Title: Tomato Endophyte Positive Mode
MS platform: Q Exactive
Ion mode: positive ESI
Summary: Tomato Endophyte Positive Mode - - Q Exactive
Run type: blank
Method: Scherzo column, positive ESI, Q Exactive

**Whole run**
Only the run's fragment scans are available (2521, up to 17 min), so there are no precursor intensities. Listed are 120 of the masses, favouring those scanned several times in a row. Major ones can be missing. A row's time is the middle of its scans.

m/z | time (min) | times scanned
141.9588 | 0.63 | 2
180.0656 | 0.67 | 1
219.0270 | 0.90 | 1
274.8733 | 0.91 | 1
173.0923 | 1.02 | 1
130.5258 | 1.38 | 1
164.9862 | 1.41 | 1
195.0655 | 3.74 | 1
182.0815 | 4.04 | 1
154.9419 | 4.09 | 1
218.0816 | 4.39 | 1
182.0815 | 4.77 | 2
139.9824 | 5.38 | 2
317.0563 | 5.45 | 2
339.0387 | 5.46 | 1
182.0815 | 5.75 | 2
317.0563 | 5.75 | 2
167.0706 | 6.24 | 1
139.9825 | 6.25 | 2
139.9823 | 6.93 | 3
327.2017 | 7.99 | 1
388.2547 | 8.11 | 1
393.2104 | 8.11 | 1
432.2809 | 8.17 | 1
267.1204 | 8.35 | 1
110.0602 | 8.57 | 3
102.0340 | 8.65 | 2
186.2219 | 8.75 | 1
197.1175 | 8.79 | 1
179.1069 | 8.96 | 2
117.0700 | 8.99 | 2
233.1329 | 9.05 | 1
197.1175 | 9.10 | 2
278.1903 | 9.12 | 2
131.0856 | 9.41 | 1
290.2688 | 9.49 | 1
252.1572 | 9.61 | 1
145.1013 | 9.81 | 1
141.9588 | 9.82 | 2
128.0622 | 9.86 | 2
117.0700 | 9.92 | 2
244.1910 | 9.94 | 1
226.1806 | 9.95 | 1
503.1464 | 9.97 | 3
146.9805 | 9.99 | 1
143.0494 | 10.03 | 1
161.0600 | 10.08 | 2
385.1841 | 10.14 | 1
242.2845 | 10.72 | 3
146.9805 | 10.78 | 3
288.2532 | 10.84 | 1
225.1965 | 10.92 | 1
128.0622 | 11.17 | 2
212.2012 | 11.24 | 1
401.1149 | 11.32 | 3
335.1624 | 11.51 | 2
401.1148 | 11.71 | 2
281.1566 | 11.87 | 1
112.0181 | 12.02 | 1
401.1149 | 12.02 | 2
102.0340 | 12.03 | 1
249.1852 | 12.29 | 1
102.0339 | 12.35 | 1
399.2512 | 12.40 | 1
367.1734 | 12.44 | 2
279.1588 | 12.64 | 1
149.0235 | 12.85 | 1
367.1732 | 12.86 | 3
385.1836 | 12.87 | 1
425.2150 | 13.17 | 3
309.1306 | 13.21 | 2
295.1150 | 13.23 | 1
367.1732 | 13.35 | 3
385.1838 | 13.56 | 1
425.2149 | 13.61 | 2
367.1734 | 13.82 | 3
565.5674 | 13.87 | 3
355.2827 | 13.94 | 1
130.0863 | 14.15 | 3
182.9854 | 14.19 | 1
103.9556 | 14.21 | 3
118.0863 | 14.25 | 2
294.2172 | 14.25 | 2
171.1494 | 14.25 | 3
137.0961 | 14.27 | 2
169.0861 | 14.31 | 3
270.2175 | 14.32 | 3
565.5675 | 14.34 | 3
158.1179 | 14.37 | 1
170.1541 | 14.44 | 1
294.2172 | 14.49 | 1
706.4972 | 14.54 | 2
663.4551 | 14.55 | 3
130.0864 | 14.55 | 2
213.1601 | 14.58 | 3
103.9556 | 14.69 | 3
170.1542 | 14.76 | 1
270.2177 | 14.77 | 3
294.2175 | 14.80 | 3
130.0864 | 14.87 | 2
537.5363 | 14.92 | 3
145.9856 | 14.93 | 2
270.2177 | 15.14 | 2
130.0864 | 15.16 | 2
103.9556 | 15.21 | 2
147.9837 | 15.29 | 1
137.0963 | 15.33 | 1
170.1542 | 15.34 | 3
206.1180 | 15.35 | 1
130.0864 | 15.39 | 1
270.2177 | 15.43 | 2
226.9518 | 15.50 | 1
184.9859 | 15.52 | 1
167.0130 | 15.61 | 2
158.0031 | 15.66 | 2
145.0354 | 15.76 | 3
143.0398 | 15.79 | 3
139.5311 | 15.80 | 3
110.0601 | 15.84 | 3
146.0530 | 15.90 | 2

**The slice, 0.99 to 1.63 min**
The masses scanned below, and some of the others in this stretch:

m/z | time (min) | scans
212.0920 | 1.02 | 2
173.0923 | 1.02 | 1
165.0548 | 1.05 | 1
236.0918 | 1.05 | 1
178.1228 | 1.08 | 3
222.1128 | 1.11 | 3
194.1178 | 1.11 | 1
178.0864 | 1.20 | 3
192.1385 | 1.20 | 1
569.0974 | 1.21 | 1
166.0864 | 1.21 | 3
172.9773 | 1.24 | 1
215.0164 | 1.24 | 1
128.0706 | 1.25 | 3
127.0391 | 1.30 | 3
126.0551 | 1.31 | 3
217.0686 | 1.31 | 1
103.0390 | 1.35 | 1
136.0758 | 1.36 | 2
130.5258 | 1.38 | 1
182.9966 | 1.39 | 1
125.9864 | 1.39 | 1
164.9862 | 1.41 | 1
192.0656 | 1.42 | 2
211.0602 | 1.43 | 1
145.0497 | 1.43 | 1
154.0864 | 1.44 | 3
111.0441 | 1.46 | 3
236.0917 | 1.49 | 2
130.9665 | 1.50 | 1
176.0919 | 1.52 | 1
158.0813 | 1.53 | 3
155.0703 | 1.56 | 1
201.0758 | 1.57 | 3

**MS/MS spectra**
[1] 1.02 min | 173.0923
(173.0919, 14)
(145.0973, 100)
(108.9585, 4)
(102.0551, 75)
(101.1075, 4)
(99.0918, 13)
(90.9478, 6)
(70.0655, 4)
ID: Ion C7H13N2O3+, likely [M+H]+ of C7H12N2O3; structure open.
Fragment ions: 70.0655: C4H8N+; 99.0918: C5H11N2+; 101.1075: C5H13N2+; 102.0551: C4H8NO2+; 145.0973: C6H13N2O2+; 173.0919: C7H13N2O3+ (precursor)
Structure candidates for C7H12N2O3 [M+H]+, most likely first: 7% 1,4-dimethyl-5-oxopiperazine-2-carboxylic acid, CN1CC(C(=O)O)N(C)CC1=O; 6% 2-(4-methyl-2-oxopiperazin-1-yl)acetic acid, CN1CCN(CC(=O)O)C(=O)C1; 4% 2-(4-methyl-3-oxopiperazin-1-yl)acetic acid, CN1CCN(CC(=O)O)CC1=O; 83% something else

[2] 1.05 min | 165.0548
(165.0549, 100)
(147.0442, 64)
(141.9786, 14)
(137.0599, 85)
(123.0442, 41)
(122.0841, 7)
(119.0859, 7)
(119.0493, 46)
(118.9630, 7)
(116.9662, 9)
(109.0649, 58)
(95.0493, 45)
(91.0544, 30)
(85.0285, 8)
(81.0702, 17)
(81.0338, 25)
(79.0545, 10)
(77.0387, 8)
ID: Composition C9H9O3+; not identified further.
Fragment ions: 77.0387: C6H5+; 79.0545: C6H7+; 81.0338: C5H5O+; 81.0702: C6H9+; 85.0285: C4H5O2+; 91.0544: C7H7+; 95.0493: C6H7O+; 109.0649: C7H9O+; 119.0493: C8H7O+; 123.0442: C7H7O2+; 137.0599: C8H9O2+; 147.0442: C9H7O2+; 165.0549: C9H9O3+ (precursor)

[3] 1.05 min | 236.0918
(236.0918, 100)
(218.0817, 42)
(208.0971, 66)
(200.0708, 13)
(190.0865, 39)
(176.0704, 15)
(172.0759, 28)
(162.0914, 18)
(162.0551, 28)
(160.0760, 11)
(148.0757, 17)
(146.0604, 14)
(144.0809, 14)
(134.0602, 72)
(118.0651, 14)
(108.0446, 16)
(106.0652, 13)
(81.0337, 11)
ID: Composition C12H14NO4+; not identified further.
Fragment ions: 81.0337: C5H5O+; 106.0652: C7H8N+; 108.0446: C6H6NO+; 118.0651: C8H8N+; 134.0602: C8H8NO+; 144.0809: C10H10N+; 146.0604: C9H8NO+; 148.0757: C9H10NO+; 160.0760: C10H10NO+; 162.0551: C9H8NO2+; 162.0914: C10H12NO+; 172.0759: C11H10NO+; 176.0704: C10H10NO2+; 190.0865: C11H12NO2+; 200.0708: C12H10NO2+; 208.0971: C11H14NO3+; 218.0817: C12H12NO3+; 236.0918: C12H14NO4+ (precursor)

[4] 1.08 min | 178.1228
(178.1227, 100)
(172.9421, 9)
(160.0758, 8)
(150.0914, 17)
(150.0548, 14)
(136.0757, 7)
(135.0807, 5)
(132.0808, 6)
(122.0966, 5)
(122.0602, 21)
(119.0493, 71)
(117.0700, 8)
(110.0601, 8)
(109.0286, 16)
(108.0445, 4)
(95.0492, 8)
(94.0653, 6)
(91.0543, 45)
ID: Composition C11H16NO+; not identified further.
Fragment ions: 91.0543: C7H7+; 94.0653: C6H8N+; 95.0492: C6H7O+; 108.0445: C6H6NO+; 110.0601: C6H8NO+; 117.0700: C9H9+; 119.0493: C8H7O+; 122.0602: C7H8NO+; 122.0966: C8H12N+; 132.0808: C9H10N+; 135.0807: C9H11O+; 136.0757: C8H10NO+; 150.0914: C9H12NO+; 178.1227: C11H16NO+ (precursor)

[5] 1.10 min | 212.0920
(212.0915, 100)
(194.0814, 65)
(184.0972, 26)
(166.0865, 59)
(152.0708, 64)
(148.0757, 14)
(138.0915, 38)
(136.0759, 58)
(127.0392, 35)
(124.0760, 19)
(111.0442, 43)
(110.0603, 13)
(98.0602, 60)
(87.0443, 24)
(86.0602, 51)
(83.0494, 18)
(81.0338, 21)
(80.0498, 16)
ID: Composition C10H14NO4+; not identified further.
Fragment ions: 80.0498: C5H6N+; 81.0338: C5H5O+; 83.0494: C5H7O+; 86.0602: C4H8NO+; 87.0443: C4H7O2+; 98.0602: C5H8NO+; 110.0603: C6H8NO+; 111.0442: C6H7O2+; 124.0760: C7H10NO+; 127.0392: C6H7O3+; 136.0759: C8H10NO+; 138.0915: C8H12NO+; 148.0757: C9H10NO+; 152.0708: C8H10NO2+; 166.0865: C9H12NO2+; 184.0972: C9H14NO3+; 194.0814: C10H12NO3+; 212.0915: C10H14NO4+ (precursor)

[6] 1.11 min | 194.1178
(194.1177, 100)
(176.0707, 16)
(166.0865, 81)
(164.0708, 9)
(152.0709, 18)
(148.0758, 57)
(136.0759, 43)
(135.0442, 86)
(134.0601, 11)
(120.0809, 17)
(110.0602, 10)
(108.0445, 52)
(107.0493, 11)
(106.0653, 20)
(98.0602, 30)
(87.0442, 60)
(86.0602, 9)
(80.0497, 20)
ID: Composition C11H16NO2+; not identified further.
Fragment ions: 80.0497: C5H6N+; 86.0602: C4H8NO+; 87.0442: C4H7O2+; 98.0602: C5H8NO+; 106.0653: C7H8N+; 107.0493: C7H7O+; 108.0445: C6H6NO+; 110.0602: C6H8NO+; 120.0809: C8H10N+; 134.0601: C8H8NO+; 135.0442: C8H7O2+; 136.0759: C8H10NO+; 148.0758: C9H10NO+; 152.0709: C8H10NO2+; 164.0708: C9H10NO2+; 166.0865: C9H12NO2+; 194.1177: C11H16NO2+ (precursor)

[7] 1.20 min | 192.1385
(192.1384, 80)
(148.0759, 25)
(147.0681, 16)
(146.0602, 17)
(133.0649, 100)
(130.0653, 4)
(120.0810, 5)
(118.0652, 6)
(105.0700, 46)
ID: Composition C12H18NO+; not identified further.
Fragment ions: 105.0700: C8H9+; 118.0652: C8H8N+; 120.0810: C8H10N+; 130.0653: C9H8N+; 133.0649: C9H9O+; 148.0759: C9H10NO+; 192.1384: C12H18NO+ (precursor)
Structure candidates for C12H18NO [M]+, most likely first: 26% (4-acetylphenyl)methyl-trimethylazanium, CC(=O)c1ccc(C[N+](C)(C)C)cc1; 74% something else

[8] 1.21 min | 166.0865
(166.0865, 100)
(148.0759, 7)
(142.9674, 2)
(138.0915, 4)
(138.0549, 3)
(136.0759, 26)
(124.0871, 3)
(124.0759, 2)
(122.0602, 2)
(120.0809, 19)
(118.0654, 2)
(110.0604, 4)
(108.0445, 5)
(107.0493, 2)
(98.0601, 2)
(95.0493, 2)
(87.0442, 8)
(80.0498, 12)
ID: Composition C9H12NO2+; not identified further.
Fragment ions: 80.0498: C5H6N+; 87.0442: C4H7O2+; 95.0493: C6H7O+; 98.0601: C5H8NO+; 107.0493: C7H7O+; 108.0445: C6H6NO+; 110.0604: C6H8NO+; 118.0654: C8H8N+; 120.0809: C8H10N+; 122.0602: C7H8NO+; 124.0759: C7H10NO+; 136.0759: C8H10NO+; 138.0549: C7H8NO2+; 138.0915: C8H12NO+; 148.0759: C9H10NO+; 166.0865: C9H12NO2+ (precursor)

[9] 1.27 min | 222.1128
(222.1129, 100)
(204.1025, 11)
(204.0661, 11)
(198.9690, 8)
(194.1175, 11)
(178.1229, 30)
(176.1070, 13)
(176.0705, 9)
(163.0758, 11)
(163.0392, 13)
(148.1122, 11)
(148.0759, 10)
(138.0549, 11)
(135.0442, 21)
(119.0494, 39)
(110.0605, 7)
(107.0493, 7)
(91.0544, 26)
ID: Composition C12H16NO3+; not identified further. This scan alone may not settle the call.
Fragment ions: 91.0544: C7H7+; 107.0493: C7H7O+; 110.0605: C6H8NO+; 119.0494: C8H7O+; 135.0442: C8H7O2+; 138.0549: C7H8NO2+; 148.0759: C9H10NO+; 148.1122: C10H14N+; 163.0392: C9H7O3+; 163.0758: C10H11O2+; 176.0705: C10H10NO2+; 176.1070: C11H14NO+; 178.1229: C11H16NO+; 194.1175: C11H16NO2+; 204.1025: C12H14NO2+; 222.1129: C12H16NO3+ (precursor)

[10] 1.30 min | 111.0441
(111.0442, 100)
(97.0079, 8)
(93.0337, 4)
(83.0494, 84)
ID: Ion C6H7O2+, likely [M+H]+ of C6H6O2; structure open.
Fragment ions: 83.0494: C5H7O+; 93.0337: C6H5O+; 111.0442: C6H7O2+ (precursor)
Structure candidates for C6H6O2 [M+H]+, most likely first: 9% Hydroquinone, Oc1ccc(O)cc1; 6% Resorcinol, Oc1cccc(O)c1; 6% Catechol, Oc1ccccc1O; 4% 5-Methylfurfural, Cc1ccc(C=O)o1; 75% something else

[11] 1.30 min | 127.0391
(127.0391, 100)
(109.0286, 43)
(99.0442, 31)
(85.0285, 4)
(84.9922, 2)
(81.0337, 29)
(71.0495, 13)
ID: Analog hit: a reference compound | Cc1cc(O)c(C)o1 | [M+H]+ | delta +13.9793 | +O -H2. Ion C6H7O3+, neutral C6H6O3. Probably CH2 oxidized to a carbonyl; the site is not known. The link is tentative.
Fragment ions: 71.0495: C4H7O+; 81.0337: C5H5O+; 84.9922: C3HO3+; 85.0285: C4H5O2+; 99.0442: C5H7O2+; 109.0286: C6H5O2+; 127.0391: C6H7O3+ (precursor)

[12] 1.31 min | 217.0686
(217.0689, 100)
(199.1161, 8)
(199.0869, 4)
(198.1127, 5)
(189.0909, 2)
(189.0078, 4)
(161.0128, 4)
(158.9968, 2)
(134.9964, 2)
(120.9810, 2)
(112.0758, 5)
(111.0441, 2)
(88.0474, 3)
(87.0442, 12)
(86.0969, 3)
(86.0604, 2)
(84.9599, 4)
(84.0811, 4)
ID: Small ions: 112.0758 C6H10NO+, 87.0442 C4H7O2+, 86.0604 C4H8NO+.

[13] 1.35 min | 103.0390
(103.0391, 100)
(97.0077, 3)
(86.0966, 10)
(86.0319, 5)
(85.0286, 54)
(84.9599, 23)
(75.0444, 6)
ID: Mass differences fit H2O to 85.0286, CO to 75.0444. Small ions: 85.0286 C4H5O2+, 75.0444 C3H7O2+.

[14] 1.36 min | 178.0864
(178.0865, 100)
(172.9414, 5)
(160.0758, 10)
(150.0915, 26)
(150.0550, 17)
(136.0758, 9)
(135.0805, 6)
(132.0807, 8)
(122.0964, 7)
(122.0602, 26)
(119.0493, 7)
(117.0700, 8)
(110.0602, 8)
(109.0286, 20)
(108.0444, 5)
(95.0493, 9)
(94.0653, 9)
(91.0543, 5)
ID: Composition C10H12NO2+; not identified further.
Fragment ions: 91.0543: C7H7+; 94.0653: C6H8N+; 95.0493: C6H7O+; 108.0444: C6H6NO+; 109.0286: C6H5O2+; 110.0602: C6H8NO+; 117.0700: C9H9+; 119.0493: C8H7O+; 122.0602: C7H8NO+; 122.0964: C8H12N+; 132.0807: C9H10N+; 135.0805: C9H11O+; 136.0758: C8H10NO+; 150.0550: C8H8NO2+; 150.0915: C9H12NO+; 160.0758: C10H10NO+; 178.0865: C10H12NO2+ (precursor)
Structure candidates for C10H13NO3 [M+H-H2O]+, most likely first: 29% N-Acetyldopamine, CC(=O)NCCc1ccc(O)c(O)c1; 71% something else

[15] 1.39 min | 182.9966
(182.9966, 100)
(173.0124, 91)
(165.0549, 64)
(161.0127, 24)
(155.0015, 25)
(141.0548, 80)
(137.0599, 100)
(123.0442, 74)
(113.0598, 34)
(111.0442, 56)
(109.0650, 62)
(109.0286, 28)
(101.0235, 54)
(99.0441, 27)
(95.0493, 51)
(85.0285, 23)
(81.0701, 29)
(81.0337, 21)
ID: Mass differences fit CO to 155.0015. Small ions: 101.0235 C4H5O3+, 85.0285 C4H5O2+.

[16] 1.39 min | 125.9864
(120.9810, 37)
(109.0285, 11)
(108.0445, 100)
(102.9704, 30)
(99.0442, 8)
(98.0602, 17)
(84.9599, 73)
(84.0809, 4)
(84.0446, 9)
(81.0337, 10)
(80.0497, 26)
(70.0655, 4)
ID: Likely calcium adduct ion: CaC3H4NO2+.

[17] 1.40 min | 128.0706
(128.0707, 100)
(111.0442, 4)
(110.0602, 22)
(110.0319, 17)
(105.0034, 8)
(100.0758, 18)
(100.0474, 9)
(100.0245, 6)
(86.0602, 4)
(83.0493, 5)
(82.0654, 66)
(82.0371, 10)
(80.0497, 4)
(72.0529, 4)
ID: Composition C6H10NO2+; not identified further.
Fragment ions: 80.0497: C5H6N+; 82.0654: C5H8N+; 83.0493: C5H7O+; 86.0602: C4H8NO+; 100.0758: C5H10NO+; 110.0602: C6H8NO+; 111.0442: C6H7O2+; 128.0707: C6H10NO2+ (precursor)

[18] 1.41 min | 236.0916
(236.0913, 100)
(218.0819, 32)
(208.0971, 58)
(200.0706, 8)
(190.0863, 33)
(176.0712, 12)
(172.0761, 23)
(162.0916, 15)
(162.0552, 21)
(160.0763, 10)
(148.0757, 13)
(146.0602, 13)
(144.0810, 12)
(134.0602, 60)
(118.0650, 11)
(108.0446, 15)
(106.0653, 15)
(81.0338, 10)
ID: Composition C12H14NO4+; not identified further.
Fragment ions: 81.0338: C5H5O+; 106.0653: C7H8N+; 108.0446: C6H6NO+; 118.0650: C8H8N+; 134.0602: C8H8NO+; 144.0810: C10H10N+; 146.0602: C9H8NO+; 148.0757: C9H10NO+; 160.0763: C10H10NO+; 162.0552: C9H8NO2+; 162.0916: C10H12NO+; 172.0761: C11H10NO+; 176.0712: C10H10NO2+; 190.0863: C11H12NO2+; 200.0706: C12H10NO2+; 208.0971: C11H14NO3+; 218.0819: C12H12NO3+; 236.0913: C12H14NO4+ (precursor)

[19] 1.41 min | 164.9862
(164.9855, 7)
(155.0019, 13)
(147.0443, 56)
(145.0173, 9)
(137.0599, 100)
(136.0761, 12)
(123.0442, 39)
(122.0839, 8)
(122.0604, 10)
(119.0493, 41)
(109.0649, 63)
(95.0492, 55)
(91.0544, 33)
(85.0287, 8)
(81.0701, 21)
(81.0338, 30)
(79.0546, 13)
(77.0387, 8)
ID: Small ions: 85.0287 C4H5O2+.

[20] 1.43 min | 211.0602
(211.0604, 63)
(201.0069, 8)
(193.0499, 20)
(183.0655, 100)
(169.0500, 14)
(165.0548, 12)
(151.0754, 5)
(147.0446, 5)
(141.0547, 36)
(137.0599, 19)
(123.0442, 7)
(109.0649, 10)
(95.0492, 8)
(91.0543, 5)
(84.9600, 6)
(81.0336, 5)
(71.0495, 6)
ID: Composition C10H11O5+; not identified further.
Fragment ions: 71.0495: C4H7O+; 81.0336: C5H5O+; 91.0543: C7H7+; 95.0492: C6H7O+; 109.0649: C7H9O+; 123.0442: C7H7O2+; 137.0599: C8H9O2+; 141.0547: C7H9O3+; 147.0446: C9H7O2+; 165.0548: C9H9O3+; 169.0500: C8H9O4+; 183.0655: C9H11O4+; 193.0499: C10H9O4+; 211.0604: C10H11O5+ (precursor)

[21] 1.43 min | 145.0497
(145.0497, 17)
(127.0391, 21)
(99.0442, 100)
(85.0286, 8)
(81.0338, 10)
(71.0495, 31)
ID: Composition C6H9O4+; not identified further.
Fragment ions: 71.0495: C4H7O+; 81.0338: C5H5O+; 85.0286: C4H5O2+; 99.0442: C5H7O2+; 127.0391: C6H7O3+; 145.0497: C6H9O4+ (precursor)

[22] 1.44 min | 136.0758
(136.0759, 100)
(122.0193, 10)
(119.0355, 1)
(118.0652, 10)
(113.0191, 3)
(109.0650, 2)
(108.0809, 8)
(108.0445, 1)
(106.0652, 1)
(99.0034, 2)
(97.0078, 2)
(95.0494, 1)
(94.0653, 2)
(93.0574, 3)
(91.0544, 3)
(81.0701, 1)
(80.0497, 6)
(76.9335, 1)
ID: Composition C8H10NO+; not identified further.
Fragment ions: 80.0497: C5H6N+; 81.0701: C6H9+; 91.0544: C7H7+; 93.0574: C6H7N+•; 94.0653: C6H8N+; 95.0494: C6H7O+; 106.0652: C7H8N+; 108.0445: C6H6NO+; 108.0809: C7H10N+; 109.0650: C7H9O+; 118.0652: C8H8N+; 136.0759: C8H10NO+ (precursor)

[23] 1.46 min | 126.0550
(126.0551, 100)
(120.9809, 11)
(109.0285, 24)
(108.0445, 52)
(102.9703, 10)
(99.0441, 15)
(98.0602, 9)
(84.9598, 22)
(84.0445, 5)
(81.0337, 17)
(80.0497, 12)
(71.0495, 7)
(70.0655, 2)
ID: Ion C6H8NO2+, likely [M+H]+ of C6H7NO2; structure open.
Fragment ions: 70.0655: C4H8N+; 71.0495: C4H7O+; 80.0497: C5H6N+; 81.0337: C5H5O+; 84.0445: C4H6NO+; 98.0602: C5H8NO+; 99.0441: C5H7O2+; 108.0445: C6H6NO+; 109.0285: C6H5O2+; 126.0551: C6H8NO2+ (precursor)
Structure candidates for C6H7NO2 [M+H]+, most likely first: 7% 4-aminobenzene-1,3-diol, Nc1ccc(O)cc1O; 7% 4-Aminocatechol, Nc1ccc(O)c(O)c1; 7% 3-aminobenzene-1,2-diol, Nc1cccc(O)c1O; 5% 2-aminobenzene-1,3-diol, Nc1c(O)cccc1O; 4% aminohydroquinone, Nc1cc(O)ccc1O; 70% something else

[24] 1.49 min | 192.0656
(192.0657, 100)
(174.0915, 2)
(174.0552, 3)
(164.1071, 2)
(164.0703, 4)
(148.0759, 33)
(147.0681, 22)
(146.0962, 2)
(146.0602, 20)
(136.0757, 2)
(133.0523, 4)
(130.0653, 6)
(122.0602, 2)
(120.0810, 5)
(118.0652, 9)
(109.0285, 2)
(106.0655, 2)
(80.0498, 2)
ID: Composition C10H10NO3+; not identified further.
Fragment ions: 80.0498: C5H6N+; 106.0655: C7H8N+; 109.0285: C6H5O2+; 118.0652: C8H8N+; 120.0810: C8H10N+; 122.0602: C7H8NO+; 130.0653: C9H8N+; 133.0523: C8H7NO+•; 136.0757: C8H10NO+; 146.0602: C9H8NO+; 147.0681: C9H9NO+•; 148.0759: C9H10NO+; 164.0703: C9H10NO2+; 174.0552: C10H8NO2+; 192.0657: C10H10NO3+ (precursor)

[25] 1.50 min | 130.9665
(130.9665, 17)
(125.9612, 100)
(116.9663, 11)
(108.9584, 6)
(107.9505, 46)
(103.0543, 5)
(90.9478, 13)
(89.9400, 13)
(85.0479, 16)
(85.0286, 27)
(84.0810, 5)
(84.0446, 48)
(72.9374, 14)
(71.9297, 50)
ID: Reads as inorganic or metal-containing ion.

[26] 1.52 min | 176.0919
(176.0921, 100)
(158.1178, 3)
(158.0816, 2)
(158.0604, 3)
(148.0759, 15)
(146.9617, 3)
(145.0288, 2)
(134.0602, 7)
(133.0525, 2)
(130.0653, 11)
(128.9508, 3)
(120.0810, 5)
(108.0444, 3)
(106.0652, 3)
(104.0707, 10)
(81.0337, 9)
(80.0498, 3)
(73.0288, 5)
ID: Composition C7H14NO4+; not identified further.

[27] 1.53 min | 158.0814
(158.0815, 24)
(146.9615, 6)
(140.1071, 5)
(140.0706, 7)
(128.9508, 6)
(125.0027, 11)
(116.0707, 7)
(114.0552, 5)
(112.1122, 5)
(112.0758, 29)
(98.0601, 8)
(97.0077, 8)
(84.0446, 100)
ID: Composition C7H12NO3+; not identified further.
Fragment ions: 84.0446: C4H6NO+; 98.0601: C5H8NO+; 112.0758: C6H10NO+; 114.0552: C5H8NO2+; 116.0707: C5H10NO2+; 140.0706: C7H10NO2+; 158.0815: C7H12NO3+ (precursor)

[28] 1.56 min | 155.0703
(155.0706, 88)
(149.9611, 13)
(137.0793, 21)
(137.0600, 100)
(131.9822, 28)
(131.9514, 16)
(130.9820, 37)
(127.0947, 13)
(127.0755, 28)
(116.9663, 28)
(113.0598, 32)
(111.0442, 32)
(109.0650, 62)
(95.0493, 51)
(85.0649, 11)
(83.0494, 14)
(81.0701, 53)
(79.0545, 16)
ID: Composition C8H11O3+; not identified further.
Fragment ions: 79.0545: C6H7+; 81.0701: C6H9+; 83.0494: C5H7O+; 85.0649: C5H9O+; 95.0493: C6H7O+; 109.0650: C7H9O+; 111.0442: C6H7O2+; 113.0598: C6H9O2+; 127.0755: C7H11O2+; 137.0600: C8H9O2+; 155.0706: C8H11O3+ (precursor)

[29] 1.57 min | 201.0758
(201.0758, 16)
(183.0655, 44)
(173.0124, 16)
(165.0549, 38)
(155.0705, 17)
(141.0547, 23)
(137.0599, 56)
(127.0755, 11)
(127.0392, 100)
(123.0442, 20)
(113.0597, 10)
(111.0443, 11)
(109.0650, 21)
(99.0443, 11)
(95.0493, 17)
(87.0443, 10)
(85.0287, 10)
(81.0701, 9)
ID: Composition C9H13O5+; not identified further.
Fragment ions: 81.0701: C6H9+; 85.0287: C4H5O2+; 87.0443: C4H7O2+; 95.0493: C6H7O+; 99.0443: C5H7O2+; 109.0650: C7H9O+; 111.0443: C6H7O2+; 113.0597: C6H9O2+; 123.0442: C7H7O2+; 127.0392: C6H7O3+; 127.0755: C7H11O2+; 137.0599: C8H9O2+; 141.0547: C7H9O3+; 155.0705: C8H11O3+; 165.0549: C9H9O3+; 183.0655: C9H11O4+; 201.0758: C9H13O5+ (precursor)

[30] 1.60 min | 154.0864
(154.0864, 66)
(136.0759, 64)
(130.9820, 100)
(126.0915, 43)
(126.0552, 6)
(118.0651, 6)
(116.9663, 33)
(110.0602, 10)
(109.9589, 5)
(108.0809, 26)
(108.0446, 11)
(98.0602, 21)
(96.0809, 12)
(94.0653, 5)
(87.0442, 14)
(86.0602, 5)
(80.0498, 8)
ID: Composition C8H12NO2+; not identified further.
Fragment ions: 80.0498: C5H6N+; 86.0602: C4H8NO+; 87.0442: C4H7O2+; 94.0653: C6H8N+; 96.0809: C6H10N+; 98.0602: C5H8NO+; 108.0446: C6H6NO+; 108.0809: C7H10N+; 110.0602: C6H8NO+; 118.0651: C8H8N+; 126.0552: C6H8NO2+; 126.0915: C7H12NO+; 136.0759: C8H10NO+; 154.0864: C8H12NO2+ (precursor)
Structure candidates for C8H13NO3 [M+H-H2O]+, most likely first: 10% 4-oxo-4-pyrrolidin-2-ylbutanoic acid, O=C(O)CCC(=O)C1CCCN1; 90% something else

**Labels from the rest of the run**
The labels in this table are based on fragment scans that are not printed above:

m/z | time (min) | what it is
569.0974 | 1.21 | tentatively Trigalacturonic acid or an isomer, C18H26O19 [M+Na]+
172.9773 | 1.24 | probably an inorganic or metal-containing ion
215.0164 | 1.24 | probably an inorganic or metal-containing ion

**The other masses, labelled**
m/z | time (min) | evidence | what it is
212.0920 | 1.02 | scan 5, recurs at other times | C10H14NO4+ (perhaps background, or a peak's tail)
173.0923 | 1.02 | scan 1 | probably C7H12N2O3 [M+H]+
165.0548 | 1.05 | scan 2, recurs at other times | C9H9O3+ (perhaps background, or a peak's tail)
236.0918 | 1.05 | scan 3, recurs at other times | C12H14NO4+ (perhaps background, or a peak's tail)
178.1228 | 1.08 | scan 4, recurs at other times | C11H16NO+ (perhaps background, or a peak's tail)
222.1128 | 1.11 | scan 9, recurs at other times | probably C12H16NO3+ (perhaps background, or a peak's tail)
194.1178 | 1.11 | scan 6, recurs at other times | C11H16NO2+ (perhaps background, or a peak's tail)
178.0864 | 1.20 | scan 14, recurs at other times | C10H12NO2+ (perhaps background, or a peak's tail)
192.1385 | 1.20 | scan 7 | C12H18NO+
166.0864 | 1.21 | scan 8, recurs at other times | C9H12NO2+ (perhaps background, or a peak's tail)
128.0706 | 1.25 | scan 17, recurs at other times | C6H10NO2+ (perhaps background, or a peak's tail)
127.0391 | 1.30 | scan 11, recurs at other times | probably C6H6O3 [M+H]+ (perhaps background, or a peak's tail)
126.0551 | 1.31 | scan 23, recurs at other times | probably C6H7NO2 [M+H]+ (perhaps background, or a peak's tail)
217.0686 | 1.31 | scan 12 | not assigned
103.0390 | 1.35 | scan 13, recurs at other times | not assigned (perhaps background, or a peak's tail)
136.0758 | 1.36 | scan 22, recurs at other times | C8H10NO+ (perhaps background, or a peak's tail)
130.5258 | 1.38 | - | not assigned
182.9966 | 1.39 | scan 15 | not assigned
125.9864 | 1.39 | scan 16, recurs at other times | probably a calcium adduct ion (perhaps background, or a peak's tail)
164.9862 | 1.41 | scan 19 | not assigned
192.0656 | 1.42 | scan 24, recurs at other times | C10H10NO3+ (perhaps background, or a peak's tail)
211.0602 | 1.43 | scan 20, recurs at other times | C10H11O5+ (perhaps background, or a peak's tail)
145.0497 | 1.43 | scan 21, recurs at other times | C6H9O4+ (perhaps background, or a peak's tail)
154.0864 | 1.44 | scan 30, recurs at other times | C8H12NO2+ (perhaps background, or a peak's tail)
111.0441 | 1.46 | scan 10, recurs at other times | probably C6H6O2 [M+H]+ (perhaps background, or a peak's tail)
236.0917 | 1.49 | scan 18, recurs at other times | C12H14NO4+ (perhaps background, or a peak's tail)
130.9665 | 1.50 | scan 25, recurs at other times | probably an inorganic or metal-containing ion (perhaps background, or a peak's tail)
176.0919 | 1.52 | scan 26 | probably C7H14NO4+
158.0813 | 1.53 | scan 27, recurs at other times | C7H12NO3+ (perhaps background, or a peak's tail)
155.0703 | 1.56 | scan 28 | C8H11O3+
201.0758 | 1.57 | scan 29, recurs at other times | C9H13O5+ (perhaps background, or a peak's tail)